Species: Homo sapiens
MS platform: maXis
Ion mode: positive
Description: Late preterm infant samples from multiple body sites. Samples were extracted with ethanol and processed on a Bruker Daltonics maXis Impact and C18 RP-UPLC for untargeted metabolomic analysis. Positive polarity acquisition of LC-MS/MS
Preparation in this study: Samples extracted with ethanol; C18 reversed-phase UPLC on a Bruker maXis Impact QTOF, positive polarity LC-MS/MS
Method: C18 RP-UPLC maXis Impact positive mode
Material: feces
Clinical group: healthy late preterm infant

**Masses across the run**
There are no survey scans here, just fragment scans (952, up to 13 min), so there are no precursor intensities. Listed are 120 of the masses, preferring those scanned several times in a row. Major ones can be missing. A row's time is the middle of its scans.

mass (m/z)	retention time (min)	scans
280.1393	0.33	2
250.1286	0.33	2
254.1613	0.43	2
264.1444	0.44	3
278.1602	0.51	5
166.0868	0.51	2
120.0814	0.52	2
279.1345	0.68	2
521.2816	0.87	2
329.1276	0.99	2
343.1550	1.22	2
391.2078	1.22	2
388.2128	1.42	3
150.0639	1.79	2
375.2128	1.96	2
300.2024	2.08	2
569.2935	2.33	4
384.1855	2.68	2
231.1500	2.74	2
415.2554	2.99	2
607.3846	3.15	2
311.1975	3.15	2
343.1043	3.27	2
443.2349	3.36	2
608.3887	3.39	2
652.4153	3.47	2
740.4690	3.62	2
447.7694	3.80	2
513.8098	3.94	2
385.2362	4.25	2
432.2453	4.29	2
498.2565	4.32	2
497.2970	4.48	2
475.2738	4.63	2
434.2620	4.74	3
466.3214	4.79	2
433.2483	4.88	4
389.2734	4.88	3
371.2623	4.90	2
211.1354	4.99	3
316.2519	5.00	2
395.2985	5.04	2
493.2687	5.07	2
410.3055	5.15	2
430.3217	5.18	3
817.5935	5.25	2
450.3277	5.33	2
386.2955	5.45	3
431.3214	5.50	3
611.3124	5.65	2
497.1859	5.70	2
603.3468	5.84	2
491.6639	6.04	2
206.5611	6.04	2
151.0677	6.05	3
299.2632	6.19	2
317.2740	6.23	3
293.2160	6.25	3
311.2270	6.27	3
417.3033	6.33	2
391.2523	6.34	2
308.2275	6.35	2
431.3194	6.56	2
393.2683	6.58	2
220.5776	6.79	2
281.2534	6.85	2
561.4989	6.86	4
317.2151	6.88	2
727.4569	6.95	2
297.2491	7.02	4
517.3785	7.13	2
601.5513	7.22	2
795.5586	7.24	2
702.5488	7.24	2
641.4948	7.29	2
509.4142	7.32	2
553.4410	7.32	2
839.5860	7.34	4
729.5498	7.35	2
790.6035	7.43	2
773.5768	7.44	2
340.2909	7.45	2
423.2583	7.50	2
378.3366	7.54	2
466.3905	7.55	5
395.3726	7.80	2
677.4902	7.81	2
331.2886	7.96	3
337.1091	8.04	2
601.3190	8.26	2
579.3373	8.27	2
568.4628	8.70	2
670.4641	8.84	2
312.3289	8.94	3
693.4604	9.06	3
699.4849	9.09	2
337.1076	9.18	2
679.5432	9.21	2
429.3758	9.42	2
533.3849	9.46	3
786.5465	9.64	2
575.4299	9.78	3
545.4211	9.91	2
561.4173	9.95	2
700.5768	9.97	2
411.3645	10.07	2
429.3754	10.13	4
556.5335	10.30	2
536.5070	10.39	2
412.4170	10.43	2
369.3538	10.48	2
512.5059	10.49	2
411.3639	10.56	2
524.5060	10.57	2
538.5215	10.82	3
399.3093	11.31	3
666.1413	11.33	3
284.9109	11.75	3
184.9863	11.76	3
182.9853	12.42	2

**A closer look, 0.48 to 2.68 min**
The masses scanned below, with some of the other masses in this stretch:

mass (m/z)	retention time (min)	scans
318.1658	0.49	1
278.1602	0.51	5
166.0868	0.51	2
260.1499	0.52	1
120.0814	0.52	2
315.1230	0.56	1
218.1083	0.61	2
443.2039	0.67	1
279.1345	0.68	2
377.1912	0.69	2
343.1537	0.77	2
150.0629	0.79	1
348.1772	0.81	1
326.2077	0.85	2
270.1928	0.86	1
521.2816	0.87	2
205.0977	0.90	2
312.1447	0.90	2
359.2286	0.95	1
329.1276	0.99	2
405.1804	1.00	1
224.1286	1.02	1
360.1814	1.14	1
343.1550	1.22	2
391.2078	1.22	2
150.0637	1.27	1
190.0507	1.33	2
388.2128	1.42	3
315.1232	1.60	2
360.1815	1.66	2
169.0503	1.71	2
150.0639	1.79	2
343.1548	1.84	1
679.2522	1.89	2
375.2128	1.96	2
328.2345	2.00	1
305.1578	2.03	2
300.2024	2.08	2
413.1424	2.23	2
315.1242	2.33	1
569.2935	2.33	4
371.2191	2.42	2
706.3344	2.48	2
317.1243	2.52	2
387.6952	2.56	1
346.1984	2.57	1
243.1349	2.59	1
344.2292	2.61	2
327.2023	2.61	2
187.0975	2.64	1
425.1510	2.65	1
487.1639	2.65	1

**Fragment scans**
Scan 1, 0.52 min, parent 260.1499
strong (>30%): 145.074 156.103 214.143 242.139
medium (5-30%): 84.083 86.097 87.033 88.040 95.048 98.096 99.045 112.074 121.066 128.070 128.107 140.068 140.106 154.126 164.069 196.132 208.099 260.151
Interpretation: The ion is C12H22NO5+. This scan alone may not settle the call. Confidence 0.98.

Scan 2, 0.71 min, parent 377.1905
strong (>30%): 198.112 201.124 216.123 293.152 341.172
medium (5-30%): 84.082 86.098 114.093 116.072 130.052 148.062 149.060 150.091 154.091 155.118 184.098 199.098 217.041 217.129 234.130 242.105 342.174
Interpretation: C16H29N2O8+; most likely C16H28N2O8 as [M+H]+. No structure assigned. Confidence 0.94.
Candidates for C16H28N2O8 [M+H]+, with the chance of each:
CC(C)C(NCC(=O)C(O)C(O)C(O)CO)C(=O)N1CCCC1C(=O)O (in silico) (0.14)
other (0.86)

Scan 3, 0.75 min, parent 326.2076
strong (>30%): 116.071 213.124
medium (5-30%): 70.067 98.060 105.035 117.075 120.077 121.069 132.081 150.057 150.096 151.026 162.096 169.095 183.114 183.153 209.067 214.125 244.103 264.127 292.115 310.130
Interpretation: Tentatively Ile-Pro-Pro, CCC(C)C(N)C(=O)N1CCCC1C(=O)N1CCCC1C(=O)O or a related isomer (C16H27N3O4, [M+H]+). Confidence 0.51.
Candidates for C16H27N3O4 [M+H]+, with the chance of each:
Ile-Pro-Pro, CCC(C)C(N)C(=O)N1CCCC1C(=O)N1CCCC1C(=O)O (0.34)
Leu-Pro-Pro, CC(C)CC(N)C(=O)N1CCCC1C(=O)N1CCCC1C(=O)O (0.30)
other (0.36)

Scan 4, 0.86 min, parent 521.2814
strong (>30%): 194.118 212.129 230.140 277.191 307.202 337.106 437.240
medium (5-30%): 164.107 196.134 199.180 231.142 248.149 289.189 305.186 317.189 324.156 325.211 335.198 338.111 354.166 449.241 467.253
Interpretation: C22H41N4O10+; most likely C22H40N4O10 as [M+H]+. No structure assigned. Confidence 0.91.

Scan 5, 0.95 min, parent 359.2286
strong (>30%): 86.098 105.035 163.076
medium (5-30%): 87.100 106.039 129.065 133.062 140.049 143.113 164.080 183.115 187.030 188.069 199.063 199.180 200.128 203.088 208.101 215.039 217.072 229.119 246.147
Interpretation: Assigned product ions: 163.076 C10H11O2+, 133.062 C4H9N2O3+, 105.035 C7H5O+, 86.098 C5H12N+. C16H31N4O5+; most likely C16H30N4O5 as [M+H]+. No structure assigned. Confidence 0.92.
Candidates for C16H30N4O5 [M+H]+, with the chance of each:
Ile-Leu-Asn, CCC(C)C(N)C(=O)NC(CC(C)C)C(=O)NC(CC(N)=O)C(=O)O (0.06)
Leu-Leu-Asn, CC(C)CC(N)C(=O)NC(CC(C)C)C(=O)NC(CC(N)=O)C(=O)O (0.06)
other (0.88)

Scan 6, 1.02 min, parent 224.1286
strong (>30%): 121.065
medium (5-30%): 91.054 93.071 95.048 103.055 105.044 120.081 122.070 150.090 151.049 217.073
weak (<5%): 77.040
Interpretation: The ion is C12H18NO3+. Confidence 1.00.

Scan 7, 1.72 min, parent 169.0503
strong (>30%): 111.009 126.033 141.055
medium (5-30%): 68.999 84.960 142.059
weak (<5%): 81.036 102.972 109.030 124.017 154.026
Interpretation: Assigned product ions: 141.055 C7H9O3+, 111.009 C5H3O3+, 68.999 C3HO2+. Tentatively 2,6-Dimethoxyquinone, COC1=CC(=O)C=C(OC)C1=O (C8H8O4, [M+H]+). Confidence 0.60.
Candidates for C8H8O4 [M+H]+, with the chance of each:
2,6-Dimethoxyquinone, COC1=CC(=O)C=C(OC)C1=O (0.60)
2,5-Dimethoxy-1,4-benzoquinone, COC1=CC(=O)C(OC)=CC1=O (0.14)
4,5-dimethoxycyclohexa-3,5-diene-1,2-dione, COC1=CC(=O)C(=O)C=C1OC (0.05)
3,5-dimethoxycyclohexa-3,5-diene-1,2-dione, COC1=CC(=O)C(=O)C(OC)=C1 (0.04)
other (0.17)

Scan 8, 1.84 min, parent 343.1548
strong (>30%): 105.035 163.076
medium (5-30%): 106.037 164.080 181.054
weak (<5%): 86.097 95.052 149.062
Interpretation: Fragments: 163.076 C10H11O2+, 105.035 C7H5O+. Tentatively Di(propylene glycol) dibenzoate, CC(COCC(C)OC(=O)c1ccccc1)OC(=O)c1ccccc1 (C20H22O5, [M+H]+). Confidence 0.60.
Candidates for C20H22O5 [M+H]+, with the chance of each:
Di(propylene glycol) dibenzoate, CC(COCC(C)OC(=O)c1ccccc1)OC(=O)c1ccccc1 (0.60)
2-(2-benzoyloxypropoxy)propyl benzoate, CC(COC(=O)c1ccccc1)OCC(C)OC(=O)c1ccccc1 (0.11)
3-(3-benzoyloxypropoxy)propyl benzoate, O=C(OCCCOCCCOC(=O)c1ccccc1)c1ccccc1 (0.10)
2-(1-benzoyloxypropan-2-yloxy)propyl benzoate, CC(COC(=O)c1ccccc1)OC(C)COC(=O)c1ccccc1 (0.09)
other (0.10)

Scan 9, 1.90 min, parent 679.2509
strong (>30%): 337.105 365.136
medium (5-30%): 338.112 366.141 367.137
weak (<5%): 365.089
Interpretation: Tentative formulas, best first: C29H43O18+ 0.11.

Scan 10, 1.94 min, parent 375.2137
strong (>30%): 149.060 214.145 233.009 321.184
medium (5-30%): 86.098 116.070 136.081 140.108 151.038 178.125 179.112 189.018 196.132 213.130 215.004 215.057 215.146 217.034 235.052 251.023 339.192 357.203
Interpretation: Losses from the precursor: 2 H2O to 339.192, 3 H2O to 321.184. Small ions: 116.070 C5H10NO2+, 86.098 C5H12N+.

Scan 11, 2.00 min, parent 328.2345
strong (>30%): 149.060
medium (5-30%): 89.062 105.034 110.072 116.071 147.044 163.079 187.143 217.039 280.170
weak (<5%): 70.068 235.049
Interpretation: Small ions: 116.071 C5H10NO2+, 110.072 C5H8N3+.

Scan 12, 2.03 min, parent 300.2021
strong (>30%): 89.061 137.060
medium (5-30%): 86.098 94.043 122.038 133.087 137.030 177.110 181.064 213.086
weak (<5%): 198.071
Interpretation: Hexaethylene glycol, OCCOCCOCCOCCOCCOCCO; C12H26O7, [M+NH4]+. No standard was run. Confidence 0.93.
Candidates for C12H26O7 [M+NH4]+, with the chance of each:
Hexaethylene glycol, OCCOCCOCCOCCOCCOCCO (0.93)
other (0.07)

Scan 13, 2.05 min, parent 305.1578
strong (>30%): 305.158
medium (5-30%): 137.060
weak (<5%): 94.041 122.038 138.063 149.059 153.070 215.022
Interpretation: Comes out with scan 12, and the two masses fit one molecule, C12H26O7, as [M+NH4]+ there and [M+Na]+ here. Likely Hexaethylene glycol, OCCOCCOCCOCCOCCOCCO (C12H26O7, [M+Na]+). This ion alone may not settle the call. Confidence 0.76.

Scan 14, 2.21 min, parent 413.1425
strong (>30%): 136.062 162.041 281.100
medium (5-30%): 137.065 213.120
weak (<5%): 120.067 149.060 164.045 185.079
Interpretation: [M+H]+, C15H20N6O8, CC(O)C(NC(=O)Nc1ncnc2c1ncn2C1OC(CO)C(O)C1O)C(=O)O, N6-Threonylcarbamoyladenosine [level 2]

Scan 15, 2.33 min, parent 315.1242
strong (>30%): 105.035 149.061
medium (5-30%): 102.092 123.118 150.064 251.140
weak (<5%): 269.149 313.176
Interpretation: Likely Diethylene glycol dibenzoate, O=C(OCCOCCOC(=O)c1ccccc1)c1ccccc1 (C18H18O5, [M+H]+). This scan alone may not settle the call. Confidence 0.80.
Candidates for C18H18O5 [M+H]+, with the chance of each:
Diethylene glycol dibenzoate, O=C(OCCOCCOC(=O)c1ccccc1)c1ccccc1 (0.80)
other (0.20)

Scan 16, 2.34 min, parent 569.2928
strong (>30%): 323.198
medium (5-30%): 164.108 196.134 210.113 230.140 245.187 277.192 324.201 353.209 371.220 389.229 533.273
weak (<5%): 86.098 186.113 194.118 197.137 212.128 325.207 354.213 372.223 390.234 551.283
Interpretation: Tentative formulas, best first: C28H45N2O8S+ 0.12. Losses from the precursor: C6H12O6 to 389.229, C12H20O10 to 245.187.

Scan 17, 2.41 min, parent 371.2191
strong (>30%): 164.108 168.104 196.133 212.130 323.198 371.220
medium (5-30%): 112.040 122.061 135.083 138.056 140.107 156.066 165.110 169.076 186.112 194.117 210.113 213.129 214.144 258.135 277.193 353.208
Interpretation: Fragment formulas: 212.130 C11H18NO3+, 196.133 C11H18NO2+, 164.108 C10H14NO+. Ion formula probably C18H31N2O6+. Confidence 0.78.

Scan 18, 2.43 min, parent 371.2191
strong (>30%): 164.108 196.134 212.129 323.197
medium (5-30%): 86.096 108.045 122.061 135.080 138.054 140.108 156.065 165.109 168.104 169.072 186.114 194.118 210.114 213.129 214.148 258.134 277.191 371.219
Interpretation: Fragments: 323.197 C17H27N2O4+, 212.129 C11H18NO3+, 164.108 C10H14NO+. Ion formula probably C18H31N2O6+. Confidence 0.78.

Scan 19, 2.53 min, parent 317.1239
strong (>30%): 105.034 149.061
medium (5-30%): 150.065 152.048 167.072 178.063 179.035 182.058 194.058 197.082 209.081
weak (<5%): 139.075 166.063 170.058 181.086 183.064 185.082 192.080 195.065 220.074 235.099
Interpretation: C14H21O8+; most likely C14H20O8 as [M+H]+. No structure assigned. This scan alone may not settle the call. Confidence 0.78.

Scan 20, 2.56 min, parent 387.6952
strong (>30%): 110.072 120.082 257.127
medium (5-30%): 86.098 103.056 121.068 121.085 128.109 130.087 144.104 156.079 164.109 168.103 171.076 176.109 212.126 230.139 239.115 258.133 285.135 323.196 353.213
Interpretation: Small ions: 164.109 C10H14NO+, 144.104 C7H14NO2+, 128.109 C7H14NO+, 120.082 C8H10N+, 103.056 C8H7+. Often a marker: 120.082 (phenylalanine immonium); isomers are possible.

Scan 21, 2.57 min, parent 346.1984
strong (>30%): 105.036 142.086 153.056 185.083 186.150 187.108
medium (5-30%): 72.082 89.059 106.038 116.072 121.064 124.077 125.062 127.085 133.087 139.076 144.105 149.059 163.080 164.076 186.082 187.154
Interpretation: C15H28N3O6+; most likely C15H27N3O6 as [M+H]+. No structure assigned. This scan alone may not settle the call. Confidence 0.84.
Candidates for C15H27N3O6 [M+H]+, with the chance of each:
Asp-Val-Leu, CC(C)CC(NC(=O)C(NC(=O)C(N)CC(=O)O)C(C)C)C(=O)O (0.14)
Asp-Val-Ile, CCC(C)C(NC(=O)C(NC(=O)C(N)CC(=O)O)C(C)C)C(=O)O (0.07)
other (0.79)

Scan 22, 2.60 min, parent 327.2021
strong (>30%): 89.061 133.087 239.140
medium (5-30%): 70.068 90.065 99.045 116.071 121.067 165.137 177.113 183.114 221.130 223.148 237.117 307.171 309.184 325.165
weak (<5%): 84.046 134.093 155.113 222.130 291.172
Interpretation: C15H27N4O4+; most likely C15H26N4O4 as [M+H]+. No structure assigned. This scan alone may not settle the call. Confidence 0.82.
Candidates for C15H26N4O4 [M+H]+, with the chance of each:
CC=C(N)C(=O)N1CCCC1C(=O)NC(CCCCN)C(=O)O (in silico) (0.11)
other (0.89)

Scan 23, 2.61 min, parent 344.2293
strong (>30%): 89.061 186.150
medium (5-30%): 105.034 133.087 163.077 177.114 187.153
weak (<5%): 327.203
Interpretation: Elutes with scan 22, and the two masses fit one molecule, C15H26N4O4, as [M+H]+ there and [M+NH4]+ here. From this scan alone: Ion formula probably C14H34NO8+. Confidence 0.76.

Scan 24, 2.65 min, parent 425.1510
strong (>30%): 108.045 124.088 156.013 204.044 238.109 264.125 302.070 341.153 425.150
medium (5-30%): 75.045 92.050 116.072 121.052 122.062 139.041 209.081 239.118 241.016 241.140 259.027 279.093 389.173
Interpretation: C18H25N4O6S+; most likely C18H24N4O6S as [M+H]+. No structure assigned. Confidence 0.75.
Candidates for C18H24N4O6S [M+H]+, with the chance of each:
Cc1cc(C)nc(NS(=O)(=O)c2ccc(NC3OC(C)C(O)C(O)C3O)cc2)n1 (in silico) (0.15)
other (0.85)

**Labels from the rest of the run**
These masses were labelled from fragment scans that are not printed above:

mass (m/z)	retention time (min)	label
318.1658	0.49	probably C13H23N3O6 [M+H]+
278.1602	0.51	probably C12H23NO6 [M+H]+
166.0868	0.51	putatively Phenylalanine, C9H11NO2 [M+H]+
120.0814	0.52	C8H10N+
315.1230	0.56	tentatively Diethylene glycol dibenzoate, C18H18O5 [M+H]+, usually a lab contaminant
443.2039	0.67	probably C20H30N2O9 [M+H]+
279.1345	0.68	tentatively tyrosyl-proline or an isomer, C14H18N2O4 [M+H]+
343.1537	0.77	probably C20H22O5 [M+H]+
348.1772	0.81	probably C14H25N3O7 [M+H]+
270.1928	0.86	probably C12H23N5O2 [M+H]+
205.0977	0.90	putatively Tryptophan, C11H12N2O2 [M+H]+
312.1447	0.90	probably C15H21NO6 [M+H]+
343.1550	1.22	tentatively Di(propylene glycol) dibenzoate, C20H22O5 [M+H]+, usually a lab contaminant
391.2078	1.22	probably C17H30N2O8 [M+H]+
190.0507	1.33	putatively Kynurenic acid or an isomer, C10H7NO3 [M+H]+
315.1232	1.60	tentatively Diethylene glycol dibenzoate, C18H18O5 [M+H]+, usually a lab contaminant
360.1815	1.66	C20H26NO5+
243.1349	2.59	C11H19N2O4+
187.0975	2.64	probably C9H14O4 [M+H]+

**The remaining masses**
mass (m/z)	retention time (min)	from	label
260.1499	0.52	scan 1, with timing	probably [M+H-H2O]+ of the molecule that gives 278.1602 (C12H23NO6)
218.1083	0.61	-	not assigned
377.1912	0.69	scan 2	probably C16H28N2O8 [M+H]+
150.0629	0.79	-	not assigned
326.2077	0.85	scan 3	tentatively Ile-Pro-Pro or an isomer, C16H27N3O4 [M+H]+
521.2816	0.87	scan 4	probably C22H40N4O10 [M+H]+
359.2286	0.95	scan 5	probably C16H30N4O5 [M+H]+
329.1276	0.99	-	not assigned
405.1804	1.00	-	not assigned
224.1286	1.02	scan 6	C12H18NO3+
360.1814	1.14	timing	probably [M+NH4]+ of the molecule that gives 343.1550 (tentatively Di(propylene glycol) dibenzoate), usually a lab contaminant
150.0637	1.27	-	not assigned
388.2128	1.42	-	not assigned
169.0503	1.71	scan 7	tentatively 2,6-Dimethoxyquinone, C8H8O4 [M+H]+
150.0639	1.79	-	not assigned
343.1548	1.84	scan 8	tentatively Di(propylene glycol) dibenzoate, C20H22O5 [M+H]+, usually a lab contaminant
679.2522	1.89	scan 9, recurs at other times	not assigned (perhaps background, or a peak's tail)
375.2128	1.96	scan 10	not assigned
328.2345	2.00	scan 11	not assigned
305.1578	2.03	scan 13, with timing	probably [M+Na]+ of the molecule that gives 300.2024 (Hexaethylene glycol), usually a lab contaminant
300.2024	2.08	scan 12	Hexaethylene glycol, C12H26O7 [M+NH4]+, usually a lab contaminant
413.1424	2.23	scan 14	putatively N6-Threonylcarbamoyladenosine, C15H20N6O8 [M+H]+
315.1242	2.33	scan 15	likely Diethylene glycol dibenzoate, C18H18O5 [M+H]+, usually a lab contaminant
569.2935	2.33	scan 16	not assigned
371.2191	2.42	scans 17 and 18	tentatively C18H31N2O6+
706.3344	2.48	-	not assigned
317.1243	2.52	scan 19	probably C14H20O8 [M+H]+
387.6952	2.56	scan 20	not assigned
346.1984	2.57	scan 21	probably C15H27N3O6 [M+H]+
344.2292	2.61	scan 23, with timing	tentatively C14H34NO8+, though it may just be [M+NH4]+ of the molecule that gives 327.2023 (C15H26N4O4)
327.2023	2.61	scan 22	probably C15H26N4O4 [M+H]+
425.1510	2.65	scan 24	probably C18H24N4O6S [M+H]+
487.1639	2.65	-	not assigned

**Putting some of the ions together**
- At 0.51 min, 2 masses probably come from one molecule, C12H23NO6: 278.1602 [M+H]+ and 260.1499 [M+H-H2O]+.
- At 1.22 min, 2 masses probably come from one molecule, tentatively Di(propylene glycol) dibenzoate (C20H22O5), usually a lab contaminant: 343.1550 [M+H]+ and 360.1814 [M+NH4]+.
- At 2.08 min, 2 masses probably come from one molecule, Hexaethylene glycol (C12H26O7), usually a lab contaminant: 300.2024 [M+NH4]+ and 305.1578 [M+Na]+.